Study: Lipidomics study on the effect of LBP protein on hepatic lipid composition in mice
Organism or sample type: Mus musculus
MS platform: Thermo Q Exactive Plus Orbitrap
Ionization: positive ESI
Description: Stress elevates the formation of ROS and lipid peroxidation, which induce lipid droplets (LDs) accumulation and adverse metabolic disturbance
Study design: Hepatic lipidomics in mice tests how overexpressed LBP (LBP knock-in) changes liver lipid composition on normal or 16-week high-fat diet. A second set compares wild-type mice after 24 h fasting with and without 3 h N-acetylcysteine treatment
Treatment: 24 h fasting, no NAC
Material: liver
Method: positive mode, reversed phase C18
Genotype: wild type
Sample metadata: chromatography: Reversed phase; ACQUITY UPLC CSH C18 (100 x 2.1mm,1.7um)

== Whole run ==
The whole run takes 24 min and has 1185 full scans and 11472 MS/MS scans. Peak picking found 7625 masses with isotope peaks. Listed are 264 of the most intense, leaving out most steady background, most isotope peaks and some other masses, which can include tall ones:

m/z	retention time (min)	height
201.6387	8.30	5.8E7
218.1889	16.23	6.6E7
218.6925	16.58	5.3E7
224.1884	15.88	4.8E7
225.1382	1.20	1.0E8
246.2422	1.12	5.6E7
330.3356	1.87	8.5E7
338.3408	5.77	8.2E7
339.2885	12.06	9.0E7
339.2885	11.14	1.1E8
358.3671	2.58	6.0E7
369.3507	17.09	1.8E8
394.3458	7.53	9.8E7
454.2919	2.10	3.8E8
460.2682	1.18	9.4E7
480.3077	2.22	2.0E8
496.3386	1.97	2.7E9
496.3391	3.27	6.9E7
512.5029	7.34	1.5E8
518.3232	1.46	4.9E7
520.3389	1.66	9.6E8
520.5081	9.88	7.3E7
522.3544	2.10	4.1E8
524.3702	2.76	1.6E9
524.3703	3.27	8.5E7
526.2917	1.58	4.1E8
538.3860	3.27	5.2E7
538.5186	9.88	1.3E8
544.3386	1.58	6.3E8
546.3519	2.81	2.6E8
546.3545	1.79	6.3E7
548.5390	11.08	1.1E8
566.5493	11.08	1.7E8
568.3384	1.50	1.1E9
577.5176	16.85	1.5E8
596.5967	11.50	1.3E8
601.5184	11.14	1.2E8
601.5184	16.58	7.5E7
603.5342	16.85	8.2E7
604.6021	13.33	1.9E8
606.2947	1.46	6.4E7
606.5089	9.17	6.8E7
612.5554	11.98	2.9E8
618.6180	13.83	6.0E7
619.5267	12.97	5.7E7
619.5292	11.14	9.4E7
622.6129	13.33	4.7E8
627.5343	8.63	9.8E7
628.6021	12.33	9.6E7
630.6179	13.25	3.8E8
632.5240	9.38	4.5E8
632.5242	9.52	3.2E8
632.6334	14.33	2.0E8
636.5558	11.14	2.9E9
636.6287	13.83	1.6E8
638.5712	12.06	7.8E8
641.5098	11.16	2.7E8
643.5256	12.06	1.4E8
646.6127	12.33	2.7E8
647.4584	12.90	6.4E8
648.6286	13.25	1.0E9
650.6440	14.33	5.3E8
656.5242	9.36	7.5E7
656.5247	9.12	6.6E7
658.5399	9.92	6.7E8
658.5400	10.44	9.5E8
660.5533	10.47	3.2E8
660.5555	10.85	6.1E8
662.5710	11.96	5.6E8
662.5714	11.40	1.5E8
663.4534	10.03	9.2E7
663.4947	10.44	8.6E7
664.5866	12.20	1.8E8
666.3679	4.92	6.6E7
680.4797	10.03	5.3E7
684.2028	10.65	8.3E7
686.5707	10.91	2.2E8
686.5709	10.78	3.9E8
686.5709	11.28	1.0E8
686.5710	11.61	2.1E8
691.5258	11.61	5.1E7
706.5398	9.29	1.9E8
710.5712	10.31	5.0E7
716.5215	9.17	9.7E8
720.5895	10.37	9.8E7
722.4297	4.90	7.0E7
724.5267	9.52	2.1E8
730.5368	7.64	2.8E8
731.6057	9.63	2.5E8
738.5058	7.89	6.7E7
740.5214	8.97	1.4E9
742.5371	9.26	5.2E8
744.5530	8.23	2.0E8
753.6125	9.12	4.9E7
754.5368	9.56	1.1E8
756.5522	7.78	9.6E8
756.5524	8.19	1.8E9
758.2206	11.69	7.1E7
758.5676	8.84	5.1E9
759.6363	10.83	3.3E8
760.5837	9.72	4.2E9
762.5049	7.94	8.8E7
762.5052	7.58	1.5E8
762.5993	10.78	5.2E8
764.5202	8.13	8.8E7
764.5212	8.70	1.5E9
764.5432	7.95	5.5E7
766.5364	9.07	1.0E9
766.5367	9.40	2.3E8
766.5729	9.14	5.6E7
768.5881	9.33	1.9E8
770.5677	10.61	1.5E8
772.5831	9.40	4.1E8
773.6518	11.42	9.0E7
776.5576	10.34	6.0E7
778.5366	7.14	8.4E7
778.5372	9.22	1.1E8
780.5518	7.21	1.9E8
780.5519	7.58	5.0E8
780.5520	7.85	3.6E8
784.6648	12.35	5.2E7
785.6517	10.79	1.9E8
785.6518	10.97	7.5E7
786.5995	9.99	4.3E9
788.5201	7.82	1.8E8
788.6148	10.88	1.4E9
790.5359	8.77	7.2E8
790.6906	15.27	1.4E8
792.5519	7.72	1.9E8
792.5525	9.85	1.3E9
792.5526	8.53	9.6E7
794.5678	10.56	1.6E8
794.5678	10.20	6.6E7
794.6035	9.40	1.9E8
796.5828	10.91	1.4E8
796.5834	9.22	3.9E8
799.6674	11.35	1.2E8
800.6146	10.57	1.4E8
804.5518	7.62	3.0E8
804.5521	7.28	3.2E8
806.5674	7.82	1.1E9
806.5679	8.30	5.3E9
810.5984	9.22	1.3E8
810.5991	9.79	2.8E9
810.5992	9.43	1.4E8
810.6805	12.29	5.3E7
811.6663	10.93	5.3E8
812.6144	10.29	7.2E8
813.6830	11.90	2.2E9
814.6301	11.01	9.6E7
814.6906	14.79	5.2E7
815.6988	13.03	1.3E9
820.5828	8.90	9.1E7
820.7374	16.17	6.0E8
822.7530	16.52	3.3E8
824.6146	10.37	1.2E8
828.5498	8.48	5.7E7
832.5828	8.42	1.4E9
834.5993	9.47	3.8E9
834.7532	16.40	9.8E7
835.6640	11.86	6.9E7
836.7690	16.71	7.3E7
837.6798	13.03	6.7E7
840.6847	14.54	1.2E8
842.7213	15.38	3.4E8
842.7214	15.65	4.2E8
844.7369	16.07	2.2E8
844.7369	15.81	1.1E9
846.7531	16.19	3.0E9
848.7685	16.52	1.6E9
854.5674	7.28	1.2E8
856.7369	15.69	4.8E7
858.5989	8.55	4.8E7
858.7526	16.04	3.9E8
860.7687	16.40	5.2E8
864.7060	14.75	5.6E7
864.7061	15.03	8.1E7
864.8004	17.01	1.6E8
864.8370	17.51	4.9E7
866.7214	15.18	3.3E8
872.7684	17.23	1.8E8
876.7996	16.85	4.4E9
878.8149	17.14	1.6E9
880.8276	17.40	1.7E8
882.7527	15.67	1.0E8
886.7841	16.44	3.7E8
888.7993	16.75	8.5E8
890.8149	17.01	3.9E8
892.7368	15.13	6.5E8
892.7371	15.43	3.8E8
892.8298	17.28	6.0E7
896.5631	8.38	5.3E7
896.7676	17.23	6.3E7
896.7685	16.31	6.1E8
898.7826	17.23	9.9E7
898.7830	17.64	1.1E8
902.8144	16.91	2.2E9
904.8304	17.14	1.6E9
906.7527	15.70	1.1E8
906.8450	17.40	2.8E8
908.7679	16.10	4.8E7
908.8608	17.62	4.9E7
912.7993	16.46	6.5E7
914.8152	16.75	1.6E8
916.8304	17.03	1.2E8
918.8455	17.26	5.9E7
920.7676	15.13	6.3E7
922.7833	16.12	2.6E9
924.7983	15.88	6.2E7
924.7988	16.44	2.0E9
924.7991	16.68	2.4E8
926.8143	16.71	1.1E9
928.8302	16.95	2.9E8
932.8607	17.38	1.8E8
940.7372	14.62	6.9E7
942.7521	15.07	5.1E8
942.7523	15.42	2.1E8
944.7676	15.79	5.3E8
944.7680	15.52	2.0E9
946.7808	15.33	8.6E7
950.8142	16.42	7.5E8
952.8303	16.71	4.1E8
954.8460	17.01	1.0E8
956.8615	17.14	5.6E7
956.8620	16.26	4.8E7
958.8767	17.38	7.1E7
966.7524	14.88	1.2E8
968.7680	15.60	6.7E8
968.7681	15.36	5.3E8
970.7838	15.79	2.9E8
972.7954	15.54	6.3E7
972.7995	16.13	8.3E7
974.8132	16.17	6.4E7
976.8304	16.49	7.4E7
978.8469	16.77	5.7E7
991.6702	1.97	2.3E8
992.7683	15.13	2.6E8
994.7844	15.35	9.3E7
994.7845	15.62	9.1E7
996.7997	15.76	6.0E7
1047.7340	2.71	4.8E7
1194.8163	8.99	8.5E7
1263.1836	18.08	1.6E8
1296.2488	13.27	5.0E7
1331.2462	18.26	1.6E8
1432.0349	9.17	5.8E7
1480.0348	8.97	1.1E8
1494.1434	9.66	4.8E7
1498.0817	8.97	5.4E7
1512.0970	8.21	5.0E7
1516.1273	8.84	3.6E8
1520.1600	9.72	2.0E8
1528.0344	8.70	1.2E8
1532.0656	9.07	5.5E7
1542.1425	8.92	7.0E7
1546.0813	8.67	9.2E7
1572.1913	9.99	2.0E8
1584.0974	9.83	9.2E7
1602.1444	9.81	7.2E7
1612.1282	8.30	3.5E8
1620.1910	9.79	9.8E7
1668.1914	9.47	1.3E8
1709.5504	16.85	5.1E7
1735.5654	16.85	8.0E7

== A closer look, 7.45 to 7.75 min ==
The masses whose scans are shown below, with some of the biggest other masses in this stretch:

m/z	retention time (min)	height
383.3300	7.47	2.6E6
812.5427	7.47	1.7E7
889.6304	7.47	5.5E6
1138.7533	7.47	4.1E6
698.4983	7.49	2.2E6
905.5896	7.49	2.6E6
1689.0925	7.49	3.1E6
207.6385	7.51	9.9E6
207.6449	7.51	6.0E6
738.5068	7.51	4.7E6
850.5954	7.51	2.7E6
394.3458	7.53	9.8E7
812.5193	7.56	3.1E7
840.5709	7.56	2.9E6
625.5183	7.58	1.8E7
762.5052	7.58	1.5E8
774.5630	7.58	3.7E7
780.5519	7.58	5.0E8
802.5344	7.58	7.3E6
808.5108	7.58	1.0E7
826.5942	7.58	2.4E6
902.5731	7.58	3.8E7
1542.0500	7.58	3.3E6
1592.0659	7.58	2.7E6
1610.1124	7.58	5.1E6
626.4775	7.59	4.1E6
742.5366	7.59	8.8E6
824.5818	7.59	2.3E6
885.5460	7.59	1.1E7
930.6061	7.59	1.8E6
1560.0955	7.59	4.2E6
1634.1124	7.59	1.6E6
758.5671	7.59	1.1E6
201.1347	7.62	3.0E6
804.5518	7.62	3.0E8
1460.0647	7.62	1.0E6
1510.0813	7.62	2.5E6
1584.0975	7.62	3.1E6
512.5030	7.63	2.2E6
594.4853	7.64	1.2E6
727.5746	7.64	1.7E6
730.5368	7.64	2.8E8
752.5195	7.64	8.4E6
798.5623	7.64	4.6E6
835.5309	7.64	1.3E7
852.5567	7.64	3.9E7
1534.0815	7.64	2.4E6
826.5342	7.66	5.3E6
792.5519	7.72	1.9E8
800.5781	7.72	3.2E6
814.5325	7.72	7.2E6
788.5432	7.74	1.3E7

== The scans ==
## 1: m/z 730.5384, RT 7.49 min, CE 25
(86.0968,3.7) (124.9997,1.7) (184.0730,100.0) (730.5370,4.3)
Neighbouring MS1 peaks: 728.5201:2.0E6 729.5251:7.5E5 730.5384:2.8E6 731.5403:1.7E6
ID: Composition C40H77NO8P+; not identified further. (p = 1.00). Class: Glycerophospholipids.
Peaks:
- 184.0730 C5H15NO4P+
- 730.5370 C40H77NO8P+ (precursor)

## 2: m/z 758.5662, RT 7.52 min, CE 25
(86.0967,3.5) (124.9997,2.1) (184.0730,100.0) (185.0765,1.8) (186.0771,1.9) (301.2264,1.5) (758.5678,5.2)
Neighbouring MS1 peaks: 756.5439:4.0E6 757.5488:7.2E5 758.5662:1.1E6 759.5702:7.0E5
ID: Level 3: PC 34:2 | C42H80NO8P | [M+H]+.
Peaks:
- 184.0730 C5H15NO4P+
- 758.5678 C42H81NO8P+ (precursor)

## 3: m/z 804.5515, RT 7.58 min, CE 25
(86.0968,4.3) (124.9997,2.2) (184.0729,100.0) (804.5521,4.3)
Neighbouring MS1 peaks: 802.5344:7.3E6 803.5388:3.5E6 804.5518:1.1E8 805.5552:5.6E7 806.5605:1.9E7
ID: Likely formula C46H78NO8P ([M+H]+, ion C46H79NO8P+). (p = 0.98). Class: Glycerophospholipids.
Peaks:
- 86.0968 C5H12N+
- 184.0729 C5H15NO4P+
- 804.5521 C46H79NO8P+ (precursor)

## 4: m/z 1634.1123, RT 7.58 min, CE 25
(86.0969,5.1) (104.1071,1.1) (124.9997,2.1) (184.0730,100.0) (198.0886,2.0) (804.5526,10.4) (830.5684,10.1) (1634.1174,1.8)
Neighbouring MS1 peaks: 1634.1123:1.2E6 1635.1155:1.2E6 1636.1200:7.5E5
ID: Ion formula probably C92H160N2NaO16P2+. Another ion of the same compound would help confirm this. (p = 0.50).
Peaks:
- 86.0969 C5H12N+
- 1634.1174 C92H160N2NaO16P2+ (precursor)

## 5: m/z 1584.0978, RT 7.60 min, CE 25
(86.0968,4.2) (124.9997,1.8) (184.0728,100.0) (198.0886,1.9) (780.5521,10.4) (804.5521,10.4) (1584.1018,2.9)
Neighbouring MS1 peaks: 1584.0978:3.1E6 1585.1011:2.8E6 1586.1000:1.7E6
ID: Ion formula probably C90H157N2O16P2+.
Peaks:
- 86.0968 C5H12N+
- 184.0728 C5H15NO4P+
- 1584.1018 C90H157N2O16P2+ (precursor)

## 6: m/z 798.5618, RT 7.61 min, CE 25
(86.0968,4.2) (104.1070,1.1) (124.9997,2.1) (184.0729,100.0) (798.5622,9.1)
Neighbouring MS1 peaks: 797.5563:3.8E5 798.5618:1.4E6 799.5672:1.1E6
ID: [M+H]+ of PC 36:4;O, C44H80NO9P. (p = 0.98).
Peaks:
- 86.0968 C5H12N+
- 184.0729 C5H15NO4P+
- 798.5622 C44H81NO9P+ (precursor)

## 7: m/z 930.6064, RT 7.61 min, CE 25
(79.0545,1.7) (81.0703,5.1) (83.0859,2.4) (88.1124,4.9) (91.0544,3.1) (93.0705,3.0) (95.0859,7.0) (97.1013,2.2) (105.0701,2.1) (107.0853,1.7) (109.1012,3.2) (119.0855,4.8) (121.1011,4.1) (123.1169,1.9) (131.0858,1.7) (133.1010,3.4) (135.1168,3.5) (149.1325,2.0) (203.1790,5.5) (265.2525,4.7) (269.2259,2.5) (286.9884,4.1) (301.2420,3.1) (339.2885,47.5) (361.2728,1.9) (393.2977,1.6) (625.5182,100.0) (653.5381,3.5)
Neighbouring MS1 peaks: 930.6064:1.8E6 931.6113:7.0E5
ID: A weak lead: PI 40:5, C49H85O13P, [M+NH4]+. (p = 0.51).
Peaks:
- 81.0703 C6H9+
- 95.0859 C7H11+
- 119.0855 C9H11+
- 121.1011 C9H13+
- 203.1790 C15H23+
- 265.2525 C18H33O+

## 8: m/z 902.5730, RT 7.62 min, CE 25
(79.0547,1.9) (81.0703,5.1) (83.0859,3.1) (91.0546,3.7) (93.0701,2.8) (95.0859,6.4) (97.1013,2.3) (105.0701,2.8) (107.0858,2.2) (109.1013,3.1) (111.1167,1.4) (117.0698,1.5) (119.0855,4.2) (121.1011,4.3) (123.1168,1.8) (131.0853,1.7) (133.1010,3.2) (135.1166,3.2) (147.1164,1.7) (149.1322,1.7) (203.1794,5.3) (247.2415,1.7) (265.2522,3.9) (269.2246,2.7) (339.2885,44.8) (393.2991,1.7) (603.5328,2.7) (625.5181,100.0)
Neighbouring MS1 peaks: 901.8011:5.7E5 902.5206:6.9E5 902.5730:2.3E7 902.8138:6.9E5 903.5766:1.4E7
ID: Level 3: PI 38:5 | C47H81O13P | [M+NH4]+.
Peaks:
- 81.0703 C6H9+
- 95.0859 C7H11+
- 119.0855 C9H11+
- 121.1011 C9H13+
- 203.1794 C15H23+
- 339.2885 C21H39O3+

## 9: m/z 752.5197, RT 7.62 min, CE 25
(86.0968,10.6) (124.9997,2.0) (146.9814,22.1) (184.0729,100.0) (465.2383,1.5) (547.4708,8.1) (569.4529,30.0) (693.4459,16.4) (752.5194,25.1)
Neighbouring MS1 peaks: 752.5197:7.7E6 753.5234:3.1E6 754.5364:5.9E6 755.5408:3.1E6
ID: Comes out with scan 1, and the two masses fit one molecule, C40H76NO8P, as [M+H]+ there and [M+Na]+ here. The ion is then C40H76NNaO8P+.
Peaks:
- 86.0968 C5H12N+
- 146.9814 C2H5NaO4P+
- 693.4459 C37H67NaO8P+
- 752.5194 C40H76NNaO8P+ (precursor)

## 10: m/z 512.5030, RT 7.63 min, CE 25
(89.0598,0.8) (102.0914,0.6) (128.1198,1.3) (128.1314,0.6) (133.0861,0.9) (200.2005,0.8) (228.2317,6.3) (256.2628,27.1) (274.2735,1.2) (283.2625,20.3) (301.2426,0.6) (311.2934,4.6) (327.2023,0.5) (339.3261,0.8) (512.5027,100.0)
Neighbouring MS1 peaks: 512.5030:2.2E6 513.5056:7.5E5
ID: Composition C32H66NO3+; not identified further. (p = 0.99).
Peaks:
- 228.2317 C14H30NO+
- 256.2628 C16H34NO+
- 274.2735 C16H36NO2+
- 283.2625 C18H35O2+
- 512.5027 C32H66NO3+ (precursor)

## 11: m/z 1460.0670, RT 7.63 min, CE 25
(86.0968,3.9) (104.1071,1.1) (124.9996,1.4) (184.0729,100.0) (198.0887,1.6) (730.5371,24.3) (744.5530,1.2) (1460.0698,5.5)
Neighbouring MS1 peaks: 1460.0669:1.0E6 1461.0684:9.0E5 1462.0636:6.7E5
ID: Appears at about the same time as scan 1, and together they fit one molecule, C40H76NO8P, as [M+H]+ there and [2M+H]+ here. [2M+H]+ of PC 32:2, C40H76NO8P. Another ion of the same compound would help confirm this. (p = 0.91).
Peaks:
- 184.0729 C5H15NO4P+
- 1460.0698 C80H153N2O16P2+ (precursor)

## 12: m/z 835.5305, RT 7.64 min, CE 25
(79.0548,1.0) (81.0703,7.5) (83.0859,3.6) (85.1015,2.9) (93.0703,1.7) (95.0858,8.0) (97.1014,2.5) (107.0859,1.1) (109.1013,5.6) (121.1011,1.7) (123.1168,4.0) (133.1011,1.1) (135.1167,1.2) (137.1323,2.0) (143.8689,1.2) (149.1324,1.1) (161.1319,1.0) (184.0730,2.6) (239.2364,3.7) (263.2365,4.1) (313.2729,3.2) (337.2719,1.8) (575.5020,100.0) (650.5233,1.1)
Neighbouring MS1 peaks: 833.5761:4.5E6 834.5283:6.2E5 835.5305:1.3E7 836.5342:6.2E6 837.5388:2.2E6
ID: Likely formula C43H79O13P ([M+H]+, ion C43H80O13P+). (p = 0.98). Class: Glycerophospholipids.
Peaks:
- 81.0703 C6H9+
- 95.0858 C7H11+
- 109.1013 C8H13+
- 263.2365 C18H31O+
- 575.5020 C37H67O4+

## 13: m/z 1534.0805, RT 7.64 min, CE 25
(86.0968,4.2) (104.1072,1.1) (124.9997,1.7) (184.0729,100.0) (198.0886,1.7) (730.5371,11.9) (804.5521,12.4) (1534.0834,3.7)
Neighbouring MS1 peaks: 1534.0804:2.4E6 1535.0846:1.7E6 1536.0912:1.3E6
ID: [2M+Na]+ of C42H78NO8P; a weak lead is PE-NMe(16:0/20:3(8Z,11Z,14Z)), CCCCCC=CCC=CCC=CCCCCCCC(=O)OC(COC(=O)CCCCCCCCCCCCCCC)COP(=O)(O)OCCNC or something close to it. (p = 0.52). Class: Glycerophospholipids. Another ion of the same compound would help confirm this.
Peaks:
- 86.0968 C5H12N+
- 1534.0834 C84H156N2NaO16P2+ (precursor)

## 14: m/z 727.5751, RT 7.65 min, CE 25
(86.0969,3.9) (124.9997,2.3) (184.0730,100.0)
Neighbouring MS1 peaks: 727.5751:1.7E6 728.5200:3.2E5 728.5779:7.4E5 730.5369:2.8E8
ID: Likely formula C41H79N2O6P ([M+H]+, ion C41H80N2O6P+). (p = 0.98). Class: Sphingolipids.
Peaks:
- 184.0730 C5H15NO4P+

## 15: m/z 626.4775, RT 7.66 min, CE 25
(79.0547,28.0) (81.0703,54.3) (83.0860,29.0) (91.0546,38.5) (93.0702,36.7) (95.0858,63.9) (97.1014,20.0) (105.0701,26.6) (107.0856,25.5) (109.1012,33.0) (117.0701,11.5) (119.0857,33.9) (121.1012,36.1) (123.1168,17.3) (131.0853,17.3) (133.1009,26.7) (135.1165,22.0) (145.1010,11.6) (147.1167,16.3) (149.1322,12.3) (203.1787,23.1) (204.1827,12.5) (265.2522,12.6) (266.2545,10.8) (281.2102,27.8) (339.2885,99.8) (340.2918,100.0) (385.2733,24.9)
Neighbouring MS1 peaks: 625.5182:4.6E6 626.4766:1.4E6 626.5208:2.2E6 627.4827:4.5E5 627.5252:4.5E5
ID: Ion formula probably C39H64NO5+. Another ion of the same compound would help confirm this. (p = 0.53) The spectrum may be mixed.
Peaks:
- 79.0547 C6H7+
- 81.0703 C6H9+
- 83.0860 C6H11+
- 91.0546 C7H7+
- 93.0702 C7H9+
- 95.0858 C7H11+
- 97.1014 C7H13+
- 105.0701 C8H9+
- 107.0856 C8H11+
- 109.1012 C8H13+
- 117.0701 C9H9+
- 119.0857 C9H11+
- 121.1012 C9H13+
- 123.1168 C9H15+
- 131.0853 C10H11+
- 133.1009 C10H13+
- 135.1165 C10H15+
- 145.1010 C11H13+
- 147.1167 C11H15+
- 149.1322 C11H17+
- 265.2522 C18H33O+
- 385.2733 C25H37O3+

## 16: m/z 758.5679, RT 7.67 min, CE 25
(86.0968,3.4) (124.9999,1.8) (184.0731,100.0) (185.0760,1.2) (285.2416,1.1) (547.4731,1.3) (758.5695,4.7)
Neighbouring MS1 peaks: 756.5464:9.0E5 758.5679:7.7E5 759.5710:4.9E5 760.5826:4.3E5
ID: PC 34:2, C42H80NO8P, [M+H]+; phosphatidylcholine by its class-specific fragments.
Peaks:
- 184.0731 C5H15NO4P+
- 758.5695 C42H81NO8P+ (precursor)

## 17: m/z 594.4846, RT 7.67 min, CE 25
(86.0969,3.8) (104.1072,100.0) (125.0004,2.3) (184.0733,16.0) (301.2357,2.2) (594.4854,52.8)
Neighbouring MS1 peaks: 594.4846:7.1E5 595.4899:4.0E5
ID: A weak lead: LPC O-24:0, C32H68NO6P, [M+H]+. (p = 0.68).
Peaks:
- 104.1072 C5H14NO+
- 184.0733 C5H15NO4P+
- 594.4854 C32H69NO6P+ (precursor)

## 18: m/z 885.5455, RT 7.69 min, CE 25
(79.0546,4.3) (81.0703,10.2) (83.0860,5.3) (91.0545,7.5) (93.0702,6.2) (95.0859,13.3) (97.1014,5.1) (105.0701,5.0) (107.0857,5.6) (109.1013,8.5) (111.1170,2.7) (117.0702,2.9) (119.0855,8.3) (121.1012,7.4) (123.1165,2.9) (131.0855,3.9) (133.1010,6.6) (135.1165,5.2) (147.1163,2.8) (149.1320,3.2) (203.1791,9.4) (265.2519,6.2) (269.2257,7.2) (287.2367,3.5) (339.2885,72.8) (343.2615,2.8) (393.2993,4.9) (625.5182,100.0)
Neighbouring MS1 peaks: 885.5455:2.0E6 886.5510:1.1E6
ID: Elutes with scan 8, and together they fit one molecule, C47H81O13P, as [M+NH4]+ there and [M+H]+ here. The ion is then C47H82O13P+.
Peaks:
- 79.0546 C6H7+
- 81.0703 C6H9+
- 83.0860 C6H11+
- 91.0545 C7H7+
- 93.0702 C7H9+
- 95.0859 C7H11+
- 97.1014 C7H13+
- 105.0701 C8H9+
- 107.0857 C8H11+
- 109.1013 C8H13+
- 119.0855 C9H11+
- 121.1012 C9H13+
- 133.1010 C10H13+
- 135.1165 C10H15+
- 203.1791 C15H23+
- 269.2257 C20H29+
- 339.2885 C21H39O3+
- 393.2993 C24H41O4+

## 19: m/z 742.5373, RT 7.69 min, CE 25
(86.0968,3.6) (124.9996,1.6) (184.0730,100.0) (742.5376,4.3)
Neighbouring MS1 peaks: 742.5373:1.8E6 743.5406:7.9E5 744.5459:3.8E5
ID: Likely formula C41H76NO8P ([M+H]+, ion C41H77NO8P+). (p = 0.98). Class: Glycerophospholipids.
Peaks:
- 184.0730 C5H15NO4P+
- 742.5376 C41H77NO8P+ (precursor)

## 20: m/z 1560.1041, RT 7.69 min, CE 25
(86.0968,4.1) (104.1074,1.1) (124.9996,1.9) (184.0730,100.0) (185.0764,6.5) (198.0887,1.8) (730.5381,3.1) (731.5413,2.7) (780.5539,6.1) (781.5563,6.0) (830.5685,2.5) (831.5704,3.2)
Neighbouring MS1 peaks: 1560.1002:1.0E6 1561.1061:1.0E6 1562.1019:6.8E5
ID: Probably PC 36:5, C44H78NO8P, as [2M+H]+. Another ion of the same compound would help confirm this. (p = 0.70).
Peaks:
- 86.0968 C5H12N+
- 184.0730 C5H15NO4P+

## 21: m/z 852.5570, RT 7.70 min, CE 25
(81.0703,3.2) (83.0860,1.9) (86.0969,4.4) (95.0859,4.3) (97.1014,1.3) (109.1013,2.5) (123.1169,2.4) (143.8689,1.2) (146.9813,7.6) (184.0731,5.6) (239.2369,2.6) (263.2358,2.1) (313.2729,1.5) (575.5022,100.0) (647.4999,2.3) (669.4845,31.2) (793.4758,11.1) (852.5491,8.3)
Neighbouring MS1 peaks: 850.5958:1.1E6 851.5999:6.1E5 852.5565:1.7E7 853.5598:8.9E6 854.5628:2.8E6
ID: Appears at about the same time as scan 12, and the two masses fit one molecule, C43H79O13P, as [M+H]+ there and [M+NH4]+ here. So this ion is probably C43H83NO13P+.
Peaks:
- 95.0859 C7H11+
- 184.0731 C5H15NO4P+
- 575.5022 C37H67O4+
- 669.4845 C38H70O7P+

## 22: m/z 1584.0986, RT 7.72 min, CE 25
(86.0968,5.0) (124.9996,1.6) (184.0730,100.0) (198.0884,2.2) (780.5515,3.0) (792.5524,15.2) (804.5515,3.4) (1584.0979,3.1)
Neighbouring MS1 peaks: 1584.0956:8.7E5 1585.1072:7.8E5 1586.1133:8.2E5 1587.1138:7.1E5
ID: Ion formula probably C90H157N2O16P2+.
Peaks:
- 86.0968 C5H12N+
- 184.0730 C5H15NO4P+
- 1584.0979 C90H157N2O16P2+ (precursor)

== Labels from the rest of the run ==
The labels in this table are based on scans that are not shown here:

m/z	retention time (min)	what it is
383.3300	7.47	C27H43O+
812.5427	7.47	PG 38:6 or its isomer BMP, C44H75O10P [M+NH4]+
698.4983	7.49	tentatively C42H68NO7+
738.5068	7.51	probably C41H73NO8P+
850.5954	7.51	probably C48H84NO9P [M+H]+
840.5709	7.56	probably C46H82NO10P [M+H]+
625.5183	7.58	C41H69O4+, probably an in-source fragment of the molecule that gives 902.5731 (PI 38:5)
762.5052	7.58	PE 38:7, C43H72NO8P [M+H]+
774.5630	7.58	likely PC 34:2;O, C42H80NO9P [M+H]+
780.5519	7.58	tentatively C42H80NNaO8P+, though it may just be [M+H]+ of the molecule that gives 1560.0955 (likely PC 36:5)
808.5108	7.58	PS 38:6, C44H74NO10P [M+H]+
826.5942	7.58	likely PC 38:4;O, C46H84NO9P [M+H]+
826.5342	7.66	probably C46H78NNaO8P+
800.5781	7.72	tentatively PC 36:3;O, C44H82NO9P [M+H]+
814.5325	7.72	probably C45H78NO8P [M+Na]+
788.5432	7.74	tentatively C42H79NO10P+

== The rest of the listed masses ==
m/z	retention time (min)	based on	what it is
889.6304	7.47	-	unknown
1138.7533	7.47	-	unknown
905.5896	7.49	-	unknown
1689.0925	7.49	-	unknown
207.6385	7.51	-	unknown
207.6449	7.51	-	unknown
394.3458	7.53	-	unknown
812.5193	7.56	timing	probably [M+K]+ of the molecule that gives 774.5630 (likely PC 34:2;O)
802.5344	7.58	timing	probably [M+Na]+ of the molecule that gives 1560.0955 (likely PC 36:5)
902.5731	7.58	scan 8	PI 38:5, C47H81O13P [M+NH4]+
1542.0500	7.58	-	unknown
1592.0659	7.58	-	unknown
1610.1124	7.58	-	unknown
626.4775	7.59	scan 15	tentatively C39H64NO5+ (the spectrum may be mixed)
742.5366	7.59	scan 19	probably C41H76NO8P [M+H]+
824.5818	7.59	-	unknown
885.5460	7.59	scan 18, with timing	probably [M+H]+ of the molecule that gives 902.5731 (PI 38:5)
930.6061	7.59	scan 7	tentatively PI 40:5, C49H85O13P [M+NH4]+
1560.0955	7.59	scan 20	likely PC 36:5, C44H78NO8P [2M+H]+
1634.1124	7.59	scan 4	tentatively C92H160N2NaO16P2+
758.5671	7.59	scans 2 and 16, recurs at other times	PC 34:2, C42H80NO8P [M+H]+ (perhaps background, or a peak's tail)
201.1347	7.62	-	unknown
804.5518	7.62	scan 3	probably C46H78NO8P [M+H]+
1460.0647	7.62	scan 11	likely PC 32:2, C40H76NO8P [2M+H]+
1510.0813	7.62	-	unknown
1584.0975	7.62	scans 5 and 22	tentatively C90H157N2O16P2+
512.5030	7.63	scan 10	C32H66NO3+
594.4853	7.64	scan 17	tentatively LPC O-24:0, C32H68NO6P [M+H]+
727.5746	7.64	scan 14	probably C41H79N2O6P [M+H]+
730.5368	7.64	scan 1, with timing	probably [M+H]+ of the molecule that gives 1460.0647 (likely PC 32:2)
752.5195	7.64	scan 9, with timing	probably [M+Na]+ of the molecule that gives 1460.0647 (likely PC 32:2)
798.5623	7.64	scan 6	PC 36:4;O, C44H80NO9P [M+H]+
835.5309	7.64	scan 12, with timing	probably [M+H]+ of the molecule that gives 852.5567 (C43H79O13P)
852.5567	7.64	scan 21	probably C43H79O13P [M+NH4]+
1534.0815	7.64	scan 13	tentatively PE-NMe(16:0/20:3(8Z,11Z,14Z)) or an isomer, C42H78NO8P [2M+Na]+
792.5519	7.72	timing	probably [M+H]+ of the molecule that gives 814.5325 (C45H78NO8P)

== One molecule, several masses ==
- At 7.58 min, 3 masses probably come from one molecule, PI 38:5 (C47H81O13P): 902.5731 [M+NH4]+, 885.5460 [M+H]+ and 625.5183 fragment.
- At 7.58 min, 2 masses probably come from one molecule, likely PC 34:2;O (C42H80NO9P): 774.5630 [M+H]+ and 812.5193 [M+K]+.
- At 7.59 min, 2 masses probably come from one molecule, likely PC 36:5 (C44H78NO8P): 1560.0955 [2M+H]+ and 802.5344 [M+Na]+.
- At 7.62 min, 3 masses probably come from one molecule, likely PC 32:2 (C40H76NO8P): 1460.0647 [2M+H]+, 730.5368 [M+H]+ and 752.5195 [M+Na]+.
- At 7.64 min, 2 masses probably come from one molecule, C43H79O13P: 852.5567 [M+NH4]+ and 835.5309 [M+H]+.
- At 7.72 min, 2 masses probably come from one molecule, C45H78NO8P: 814.5325 [M+Na]+ and 792.5519 [M+H]+.